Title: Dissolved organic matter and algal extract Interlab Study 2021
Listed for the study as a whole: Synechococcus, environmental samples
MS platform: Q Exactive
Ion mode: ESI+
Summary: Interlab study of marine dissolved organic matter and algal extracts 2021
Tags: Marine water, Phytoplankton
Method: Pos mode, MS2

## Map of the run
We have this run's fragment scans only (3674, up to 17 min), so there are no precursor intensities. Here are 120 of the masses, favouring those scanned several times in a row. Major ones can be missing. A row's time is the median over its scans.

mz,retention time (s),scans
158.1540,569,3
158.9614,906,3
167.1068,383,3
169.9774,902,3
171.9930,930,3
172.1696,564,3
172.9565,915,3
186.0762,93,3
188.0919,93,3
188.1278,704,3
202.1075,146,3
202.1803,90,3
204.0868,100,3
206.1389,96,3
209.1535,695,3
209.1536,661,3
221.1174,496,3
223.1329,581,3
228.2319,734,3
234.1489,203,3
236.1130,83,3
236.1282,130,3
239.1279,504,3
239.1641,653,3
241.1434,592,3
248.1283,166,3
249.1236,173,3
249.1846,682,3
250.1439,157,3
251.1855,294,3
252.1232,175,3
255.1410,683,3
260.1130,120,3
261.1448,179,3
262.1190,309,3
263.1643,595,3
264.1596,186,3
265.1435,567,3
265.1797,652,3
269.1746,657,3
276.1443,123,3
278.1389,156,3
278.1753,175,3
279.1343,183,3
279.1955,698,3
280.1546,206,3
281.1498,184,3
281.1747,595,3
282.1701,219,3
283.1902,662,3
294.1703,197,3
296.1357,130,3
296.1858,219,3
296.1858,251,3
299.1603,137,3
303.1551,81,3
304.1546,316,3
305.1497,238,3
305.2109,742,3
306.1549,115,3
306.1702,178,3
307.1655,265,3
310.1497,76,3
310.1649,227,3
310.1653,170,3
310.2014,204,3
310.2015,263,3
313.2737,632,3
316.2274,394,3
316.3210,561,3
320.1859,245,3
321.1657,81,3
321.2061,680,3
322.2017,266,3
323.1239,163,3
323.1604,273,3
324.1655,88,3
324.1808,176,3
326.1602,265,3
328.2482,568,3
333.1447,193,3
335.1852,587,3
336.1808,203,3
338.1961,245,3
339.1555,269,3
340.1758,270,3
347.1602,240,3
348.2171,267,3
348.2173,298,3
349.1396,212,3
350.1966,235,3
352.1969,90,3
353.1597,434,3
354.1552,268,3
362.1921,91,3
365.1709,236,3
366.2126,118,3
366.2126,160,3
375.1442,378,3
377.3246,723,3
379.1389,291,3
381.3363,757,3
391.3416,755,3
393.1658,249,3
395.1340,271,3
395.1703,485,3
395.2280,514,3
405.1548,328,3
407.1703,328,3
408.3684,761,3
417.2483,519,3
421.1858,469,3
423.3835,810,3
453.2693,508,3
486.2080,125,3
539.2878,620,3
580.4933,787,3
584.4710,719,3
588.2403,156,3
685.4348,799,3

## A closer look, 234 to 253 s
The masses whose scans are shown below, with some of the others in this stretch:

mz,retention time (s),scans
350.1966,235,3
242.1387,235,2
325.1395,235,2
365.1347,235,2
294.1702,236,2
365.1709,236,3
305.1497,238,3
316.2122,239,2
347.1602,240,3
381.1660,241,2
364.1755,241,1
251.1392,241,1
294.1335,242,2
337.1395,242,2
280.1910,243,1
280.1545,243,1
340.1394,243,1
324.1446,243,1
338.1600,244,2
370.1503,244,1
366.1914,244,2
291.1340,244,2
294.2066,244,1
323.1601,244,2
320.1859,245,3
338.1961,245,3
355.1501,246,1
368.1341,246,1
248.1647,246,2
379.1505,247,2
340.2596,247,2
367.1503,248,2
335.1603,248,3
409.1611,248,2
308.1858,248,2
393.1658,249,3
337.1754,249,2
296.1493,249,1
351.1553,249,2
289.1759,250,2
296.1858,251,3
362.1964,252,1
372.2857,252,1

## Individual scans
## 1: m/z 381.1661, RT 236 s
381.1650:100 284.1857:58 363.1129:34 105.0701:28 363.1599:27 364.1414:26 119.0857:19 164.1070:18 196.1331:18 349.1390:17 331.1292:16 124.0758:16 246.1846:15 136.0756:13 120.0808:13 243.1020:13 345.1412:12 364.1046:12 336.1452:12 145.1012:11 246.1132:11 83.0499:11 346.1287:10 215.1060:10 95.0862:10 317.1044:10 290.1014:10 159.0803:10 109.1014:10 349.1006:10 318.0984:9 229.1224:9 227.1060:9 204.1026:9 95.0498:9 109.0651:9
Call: Tentative composition C18H25N2O7+. This ion alone may not settle the call. (p = 0.77).
Fragment ions:
- 381.1650 C18H25N2O7+ (precursor)
- 364.1414 C18H22NO7+ (loss of NH3)
- 346.1287 C18H20NO6+ (loss of H2O + NH3)
- 336.1452 C17H22NO6+ (loss of CH3NO)
- 331.1292 C17H19N2O5+
- 318.0984 C16H16NO6+
- 246.1132 C14H16NO3+
- 243.1020 C15H15O3+
- 229.1224 C15H17O2+
- 204.1026 C12H14NO2+
- 196.1331 C11H18NO2+
- 164.1070 C10H14NO+
- 159.0803 C11H11O+
- 145.1012 C11H13+
- 136.0756 C8H10NO+
- 124.0758 C7H10NO+
- 120.0808 C8H10N+
- 119.0857 C9H11+
- 109.1014 C8H13+
- 109.0651 C7H9O+
- 105.0701 C8H9+
- 95.0862 C7H11+
- 95.0498 C6H7O+
- 83.0499 C5H7O+

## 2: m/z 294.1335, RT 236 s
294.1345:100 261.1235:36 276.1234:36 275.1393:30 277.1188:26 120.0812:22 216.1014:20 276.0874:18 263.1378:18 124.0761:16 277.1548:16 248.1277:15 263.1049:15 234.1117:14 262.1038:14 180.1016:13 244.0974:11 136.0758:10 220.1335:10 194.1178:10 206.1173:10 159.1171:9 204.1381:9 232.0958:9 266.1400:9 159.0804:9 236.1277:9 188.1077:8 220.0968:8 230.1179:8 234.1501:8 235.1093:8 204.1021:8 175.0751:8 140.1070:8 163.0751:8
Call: Likely formula C15H19NO5 ([M+H]+, ion C15H20NO5+). (p = 0.84).
Fragment ions:
- 294.1345 C15H20NO5+ (precursor)
- 276.1234 C15H18NO4+ (loss of H2O)
- 266.1400 C14H20NO4+ (loss of CO)
- 244.0974 C14H14NO3+
- 230.1179 C14H16NO2+ (loss of CH2O2 + H2O)
- 220.1335 C13H18NO2+ (loss of C2H2O3)
- 220.0968 C12H14NO3+ (loss of C3H6O2)
- 206.1173 C12H16NO2+ (loss of C3H4O3)
- 204.1381 C13H18NO+ (loss of C2H2O4)
- 204.1021 C12H14NO2+ (loss of C3H6O3)
- 194.1178 C11H16NO2+
- 188.1077 C12H14NO+
- 180.1016 C10H14NO2+
- 175.0751 C11H11O2+
- 163.0751 C10H11O2+
- 159.1171 C12H15+
- 159.0804 C11H11O+
- 140.1070 C8H14NO+
- 136.0758 C8H10NO+
- 124.0761 C7H10NO+
- 120.0812 C8H10N+

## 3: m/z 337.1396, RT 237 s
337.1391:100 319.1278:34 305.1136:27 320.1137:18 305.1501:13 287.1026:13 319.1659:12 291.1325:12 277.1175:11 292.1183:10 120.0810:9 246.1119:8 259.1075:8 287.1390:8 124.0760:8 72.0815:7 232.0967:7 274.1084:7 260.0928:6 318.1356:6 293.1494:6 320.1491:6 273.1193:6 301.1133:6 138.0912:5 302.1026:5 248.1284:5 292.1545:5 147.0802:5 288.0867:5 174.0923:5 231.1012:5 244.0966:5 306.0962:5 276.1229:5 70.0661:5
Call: The ion is C16H21N2O6+. (p = 0.99).
Fragment ions:
- 337.1391 C16H21N2O6+ (precursor)
- 320.1137 C16H18NO6+ (loss of NH3)
- 305.1136 C15H17N2O5+ (loss of CH4O)
- 302.1026 C16H16NO5+ (loss of H2O + NH3)
- 293.1494 C15H21N2O4+ (loss of CO2)
- 292.1183 C15H18NO5+ (loss of CH3NO)
- 288.0867 C15H14NO5+
- 287.1026 C15H15N2O4+
- 276.1229 C15H18NO4+ (loss of CH3NO2)
- 274.1084 C15H16NO4+ (loss of CH5NO2)
- 260.0928 C14H14NO4+ (loss of C2H7NO2)
- 259.1075 C14H15N2O3+ (loss of C2H6O3)
- 248.1284 C14H18NO3+ (loss of C2H3NO3)
- 244.0966 C14H14NO3+ (loss of C2H7NO3)
- 232.0967 C13H14NO3+
- 174.0923 C11H12NO+
- 147.0802 C10H11O+
- 138.0912 C8H12NO+
- 124.0760 C7H10NO+
- 120.0810 C8H10N+
- 72.0815 C4H10N+
- 70.0661 C4H8N+

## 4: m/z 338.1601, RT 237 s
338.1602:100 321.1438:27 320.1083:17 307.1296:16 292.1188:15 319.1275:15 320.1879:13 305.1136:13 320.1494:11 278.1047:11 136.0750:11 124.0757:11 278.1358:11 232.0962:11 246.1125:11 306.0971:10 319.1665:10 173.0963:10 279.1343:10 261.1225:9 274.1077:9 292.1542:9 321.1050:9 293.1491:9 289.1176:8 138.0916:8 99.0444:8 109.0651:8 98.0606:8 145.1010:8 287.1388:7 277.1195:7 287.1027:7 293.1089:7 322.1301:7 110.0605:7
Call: Tentative composition C17H24NO6+. A better scan would help confirm this.

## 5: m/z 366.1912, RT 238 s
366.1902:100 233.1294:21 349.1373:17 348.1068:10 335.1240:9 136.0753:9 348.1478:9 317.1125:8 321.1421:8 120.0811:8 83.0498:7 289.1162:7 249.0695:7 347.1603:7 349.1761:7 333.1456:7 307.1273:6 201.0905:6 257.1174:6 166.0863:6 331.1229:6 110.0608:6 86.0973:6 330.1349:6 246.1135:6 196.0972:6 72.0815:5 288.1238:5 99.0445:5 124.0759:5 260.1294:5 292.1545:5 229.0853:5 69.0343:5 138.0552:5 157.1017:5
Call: Tentative composition C19H28NO6+.

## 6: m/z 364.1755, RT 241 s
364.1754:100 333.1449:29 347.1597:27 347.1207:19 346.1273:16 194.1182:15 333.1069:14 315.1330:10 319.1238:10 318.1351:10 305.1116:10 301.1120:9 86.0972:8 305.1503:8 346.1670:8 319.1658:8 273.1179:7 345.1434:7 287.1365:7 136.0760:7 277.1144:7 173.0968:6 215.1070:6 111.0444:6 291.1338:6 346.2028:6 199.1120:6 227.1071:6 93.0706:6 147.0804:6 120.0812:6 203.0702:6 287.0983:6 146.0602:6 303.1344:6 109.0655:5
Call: The ion is C19H26NO6+. A better scan would help confirm this.

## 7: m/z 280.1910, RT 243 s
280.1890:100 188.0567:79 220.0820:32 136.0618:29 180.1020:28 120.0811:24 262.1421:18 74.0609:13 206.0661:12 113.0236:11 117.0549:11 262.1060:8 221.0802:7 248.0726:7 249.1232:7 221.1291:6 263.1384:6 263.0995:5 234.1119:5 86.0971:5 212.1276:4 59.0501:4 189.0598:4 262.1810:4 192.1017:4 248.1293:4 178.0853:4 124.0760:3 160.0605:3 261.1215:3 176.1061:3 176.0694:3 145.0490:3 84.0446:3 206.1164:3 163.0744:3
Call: Low-mass fragments fit 120.0811 C8H10N+, 117.0549 C5H9O3+, 113.0236 C5H5O3+, 86.0971 C5H12N+, 74.0609 C3H8NO+. Often a marker: 120.0811 (phenylalanine immonium); isomers are possible.

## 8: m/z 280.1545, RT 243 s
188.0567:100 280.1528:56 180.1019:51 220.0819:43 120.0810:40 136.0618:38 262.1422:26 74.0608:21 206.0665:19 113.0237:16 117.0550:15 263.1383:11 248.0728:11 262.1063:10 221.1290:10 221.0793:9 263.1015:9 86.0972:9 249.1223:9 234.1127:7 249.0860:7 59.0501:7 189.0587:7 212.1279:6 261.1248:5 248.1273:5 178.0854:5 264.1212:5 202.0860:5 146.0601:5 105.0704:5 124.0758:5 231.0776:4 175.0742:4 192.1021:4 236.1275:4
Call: Tentative composition C15H22NO4+.

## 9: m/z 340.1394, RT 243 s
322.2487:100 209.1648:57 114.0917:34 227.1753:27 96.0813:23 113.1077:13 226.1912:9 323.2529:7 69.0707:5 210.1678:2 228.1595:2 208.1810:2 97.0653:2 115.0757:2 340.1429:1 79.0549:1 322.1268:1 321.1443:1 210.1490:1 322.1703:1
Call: Low-mass fragments fit 114.0917 C6H12NO+, 113.1077 C6H13N2+, 96.0813 C6H10N+.

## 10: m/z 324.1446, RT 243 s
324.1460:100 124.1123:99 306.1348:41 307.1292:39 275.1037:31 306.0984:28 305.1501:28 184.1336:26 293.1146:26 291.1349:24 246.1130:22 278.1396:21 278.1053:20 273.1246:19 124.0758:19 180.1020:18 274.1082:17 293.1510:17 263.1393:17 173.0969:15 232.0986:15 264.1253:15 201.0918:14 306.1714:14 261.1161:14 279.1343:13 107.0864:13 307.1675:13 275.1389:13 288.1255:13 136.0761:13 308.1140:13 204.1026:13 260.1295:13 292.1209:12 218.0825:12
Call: Tentative composition C16H22NO6+. (p = 0.88).
Fragment ions:
- 324.1460 C16H22NO6+ (precursor)
- 308.1140 C15H18NO6+ (loss of CH4)
- 306.1348 C16H20NO5+ (loss of H2O)
- 278.1396 C15H20NO4+ (loss of CH2O2)
- 274.1082 C15H16NO4+
- 260.1295 C15H18NO3+ (loss of CH2O2 + H2O)
- 246.1130 C14H16NO3+ (loss of C2H6O3)
- 218.0825 C12H12NO3+
- 204.1026 C12H14NO2+
- 201.0918 C13H13O2+
- 184.1336 C10H18NO2+
- 180.1020 C10H14NO2+
- 173.0969 C12H13O+
- 136.0761 C8H10NO+
- 124.1123 C8H14N+
- 124.0758 C7H10NO+
- 107.0864 C8H11+

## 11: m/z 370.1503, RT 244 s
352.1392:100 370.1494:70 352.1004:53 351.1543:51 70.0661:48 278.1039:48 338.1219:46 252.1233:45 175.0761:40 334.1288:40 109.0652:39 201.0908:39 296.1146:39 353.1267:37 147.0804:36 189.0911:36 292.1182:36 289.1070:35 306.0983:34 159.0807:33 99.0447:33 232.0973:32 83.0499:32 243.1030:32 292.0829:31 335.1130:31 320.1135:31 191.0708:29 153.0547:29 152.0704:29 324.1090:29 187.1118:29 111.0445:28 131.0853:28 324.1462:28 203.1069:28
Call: Tentative composition C17H24NO8+. (p = 0.84).
Fragment ions:
- 370.1494 C17H24NO8+ (precursor)
- 352.1392 C17H22NO7+ (loss of H2O)
- 335.1130 C17H19O7+ (loss of H2O + NH3)
- 334.1288 C17H20NO6+ (loss of 2 H2O)
- 324.1462 C16H22NO6+ (loss of CH2O2)
- 324.1090 C15H18NO7+ (loss of C2H6O)
- 320.1135 C16H18NO6+
- 306.0983 C15H16NO6+
- 296.1146 C14H18NO6+ (loss of C3H6O2)
- 292.1182 C15H18NO5+ (loss of C2H6O3)
- 292.0829 C14H14NO6+
- 289.1070 C16H17O5+
- 278.1039 C14H16NO5+ (loss of C3H8O3)
- 252.1233 C13H18NO4+
- 243.1030 C15H15O3+
- 232.0973 C13H14NO3+
- 203.1069 C13H15O2+
- 201.0908 C13H13O2+
- 191.0708 C11H11O3+
- 189.0911 C12H13O2+
- 187.1118 C13H15O+
- 175.0761 C11H11O2+
- 159.0807 C11H11O+
- 153.0547 C8H9O3+
- 152.0704 C8H10NO2+
- 147.0804 C10H11O+
- 131.0853 C10H11+
- 111.0445 C6H7O2+
- 109.0652 C7H9O+
- 99.0447 C5H7O2+
- 83.0499 C5H7O+

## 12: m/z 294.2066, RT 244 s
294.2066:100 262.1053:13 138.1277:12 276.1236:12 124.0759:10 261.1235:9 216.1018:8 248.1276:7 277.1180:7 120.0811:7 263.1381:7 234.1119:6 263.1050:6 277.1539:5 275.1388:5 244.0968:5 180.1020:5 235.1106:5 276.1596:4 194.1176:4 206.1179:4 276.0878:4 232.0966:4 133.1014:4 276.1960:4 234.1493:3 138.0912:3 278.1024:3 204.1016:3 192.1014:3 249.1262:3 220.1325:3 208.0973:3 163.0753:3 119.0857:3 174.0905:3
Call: Likely formula C17H27NO3 ([M+H]+, ion C17H28NO3+).

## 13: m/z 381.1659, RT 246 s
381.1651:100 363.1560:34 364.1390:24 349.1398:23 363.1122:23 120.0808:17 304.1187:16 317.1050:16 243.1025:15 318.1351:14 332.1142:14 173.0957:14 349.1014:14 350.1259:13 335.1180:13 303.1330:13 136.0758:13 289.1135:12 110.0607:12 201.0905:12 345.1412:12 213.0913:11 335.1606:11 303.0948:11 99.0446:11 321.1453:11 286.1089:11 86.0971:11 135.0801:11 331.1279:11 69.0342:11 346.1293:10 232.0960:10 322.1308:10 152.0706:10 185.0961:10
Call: Tentative composition C18H25N2O7+. (p = 0.90).
Fragment ions:
- 381.1651 C18H25N2O7+ (precursor)
- 364.1390 C18H22NO7+ (loss of NH3)
- 363.1560 C18H23N2O6+ (loss of H2O)
- 349.1398 C17H21N2O6+ (loss of CH4O)
- 346.1293 C18H20NO6+ (loss of H2O + NH3)
- 335.1606 C17H23N2O5+ (loss of CH2O2)
- 332.1142 C17H18NO6+
- 321.1453 C16H21N2O5+ (loss of C2H4O2)
- 318.1351 C17H20NO5+ (loss of CH5NO2)
- 304.1187 C16H18NO5+ (loss of C2H7NO2)
- 303.1330 C13H21NO7+•
- 286.1089 C16H16NO4+
- 243.1025 C15H15O3+
- 213.0913 C14H13O2+
- 185.0961 C13H13O+
- 173.0957 C12H13O+
- 152.0706 C8H10NO2+
- 136.0758 C8H10NO+
- 135.0801 C9H11O+
- 120.0808 C8H10N+
- 110.0607 C6H8NO+
- 99.0446 C5H7O2+
- 86.0971 C5H12N+
- 69.0342 C4H5O+

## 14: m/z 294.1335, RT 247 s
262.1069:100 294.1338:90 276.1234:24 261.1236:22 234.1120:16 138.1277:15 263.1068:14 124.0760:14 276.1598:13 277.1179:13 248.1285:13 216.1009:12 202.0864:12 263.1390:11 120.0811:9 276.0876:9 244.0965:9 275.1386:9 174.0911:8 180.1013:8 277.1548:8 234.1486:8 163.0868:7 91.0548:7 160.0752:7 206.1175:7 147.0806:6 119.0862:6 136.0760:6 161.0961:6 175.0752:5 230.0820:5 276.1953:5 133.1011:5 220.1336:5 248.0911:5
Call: Likely formula C15H19NO5 ([M+H]+, ion C15H20NO5+).

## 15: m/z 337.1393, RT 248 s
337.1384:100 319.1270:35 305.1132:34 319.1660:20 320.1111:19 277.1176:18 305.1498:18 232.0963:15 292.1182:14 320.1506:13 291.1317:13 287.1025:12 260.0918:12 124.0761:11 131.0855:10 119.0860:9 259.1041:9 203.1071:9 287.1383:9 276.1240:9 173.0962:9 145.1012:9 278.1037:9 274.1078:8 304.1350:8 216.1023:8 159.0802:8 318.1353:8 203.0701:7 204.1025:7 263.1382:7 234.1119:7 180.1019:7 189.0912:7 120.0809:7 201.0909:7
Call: Losses from the precursor: CH4O to 305.1132, CH3NO to 292.1182. Low-mass fragments fit 145.1012 C11H13+, 131.0855 C10H11+, 124.0761 C7H10NO+, 120.0809 C8H10N+, 119.0860 C9H11+. Often a marker: 120.0809 (phenylalanine immonium); isomers are possible.

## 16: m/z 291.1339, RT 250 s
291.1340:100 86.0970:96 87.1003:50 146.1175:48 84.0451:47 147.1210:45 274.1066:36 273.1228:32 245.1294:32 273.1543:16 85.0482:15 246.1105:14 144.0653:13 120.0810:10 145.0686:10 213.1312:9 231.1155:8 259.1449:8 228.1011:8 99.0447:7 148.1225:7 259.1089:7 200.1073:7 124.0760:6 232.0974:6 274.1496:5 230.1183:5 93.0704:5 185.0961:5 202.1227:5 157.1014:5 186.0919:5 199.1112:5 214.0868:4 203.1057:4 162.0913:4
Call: Likely formula C15H18N2O4 ([M+H]+, ion C15H19N2O4+).

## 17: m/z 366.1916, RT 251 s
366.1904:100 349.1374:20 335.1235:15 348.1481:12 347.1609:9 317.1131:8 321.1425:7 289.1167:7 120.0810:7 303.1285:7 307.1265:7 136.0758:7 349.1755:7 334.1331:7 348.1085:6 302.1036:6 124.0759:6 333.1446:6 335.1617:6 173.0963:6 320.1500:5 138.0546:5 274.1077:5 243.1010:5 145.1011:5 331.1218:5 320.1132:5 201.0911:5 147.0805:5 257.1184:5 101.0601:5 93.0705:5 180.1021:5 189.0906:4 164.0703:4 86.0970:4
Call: Tentative composition C19H28NO6+. A better scan would help confirm this.

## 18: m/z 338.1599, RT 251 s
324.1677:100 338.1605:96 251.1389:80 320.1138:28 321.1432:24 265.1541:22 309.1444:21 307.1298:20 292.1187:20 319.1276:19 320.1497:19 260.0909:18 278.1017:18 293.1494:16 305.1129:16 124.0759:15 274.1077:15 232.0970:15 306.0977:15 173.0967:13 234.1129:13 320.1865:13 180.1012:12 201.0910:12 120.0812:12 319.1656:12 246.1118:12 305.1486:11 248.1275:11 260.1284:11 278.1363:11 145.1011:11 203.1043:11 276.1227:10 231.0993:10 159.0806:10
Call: Tentative composition C17H24NO6+.

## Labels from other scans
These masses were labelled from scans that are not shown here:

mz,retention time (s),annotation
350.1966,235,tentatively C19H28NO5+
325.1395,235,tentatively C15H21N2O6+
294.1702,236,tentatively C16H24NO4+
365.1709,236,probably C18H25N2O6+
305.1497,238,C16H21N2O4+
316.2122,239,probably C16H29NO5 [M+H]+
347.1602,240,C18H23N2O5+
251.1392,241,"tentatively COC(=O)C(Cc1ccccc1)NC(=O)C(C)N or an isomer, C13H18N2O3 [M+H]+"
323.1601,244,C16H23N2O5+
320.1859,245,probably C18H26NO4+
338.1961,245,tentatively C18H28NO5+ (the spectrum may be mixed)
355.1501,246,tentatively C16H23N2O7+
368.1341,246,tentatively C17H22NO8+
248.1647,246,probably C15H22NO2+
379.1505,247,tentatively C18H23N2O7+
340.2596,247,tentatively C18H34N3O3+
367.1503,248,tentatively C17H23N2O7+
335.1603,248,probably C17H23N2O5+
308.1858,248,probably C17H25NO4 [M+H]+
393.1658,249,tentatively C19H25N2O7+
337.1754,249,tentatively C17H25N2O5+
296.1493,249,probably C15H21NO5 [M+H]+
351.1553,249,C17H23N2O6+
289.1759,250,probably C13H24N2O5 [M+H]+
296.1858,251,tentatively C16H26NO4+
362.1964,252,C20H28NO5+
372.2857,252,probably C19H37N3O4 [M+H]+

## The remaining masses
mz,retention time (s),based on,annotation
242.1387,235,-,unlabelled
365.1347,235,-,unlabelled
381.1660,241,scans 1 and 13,tentatively C18H25N2O7+
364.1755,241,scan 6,probably C19H26NO6+
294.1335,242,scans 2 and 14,probably C15H19NO5 [M+H]+
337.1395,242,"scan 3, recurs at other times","C16H21N2O6+ (perhaps background, or a peak's tail)"
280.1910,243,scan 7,unlabelled
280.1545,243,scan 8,tentatively C15H22NO4+
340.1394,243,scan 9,unlabelled
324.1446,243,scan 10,tentatively C16H22NO6+
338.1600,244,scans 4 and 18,tentatively C17H24NO6+
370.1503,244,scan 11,tentatively C17H24NO8+
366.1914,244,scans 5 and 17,tentatively C19H28NO6+
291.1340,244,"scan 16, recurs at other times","probably C15H18N2O4 [M+H]+ (perhaps background, or a peak's tail)"
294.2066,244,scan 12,probably C17H27NO3 [M+H]+
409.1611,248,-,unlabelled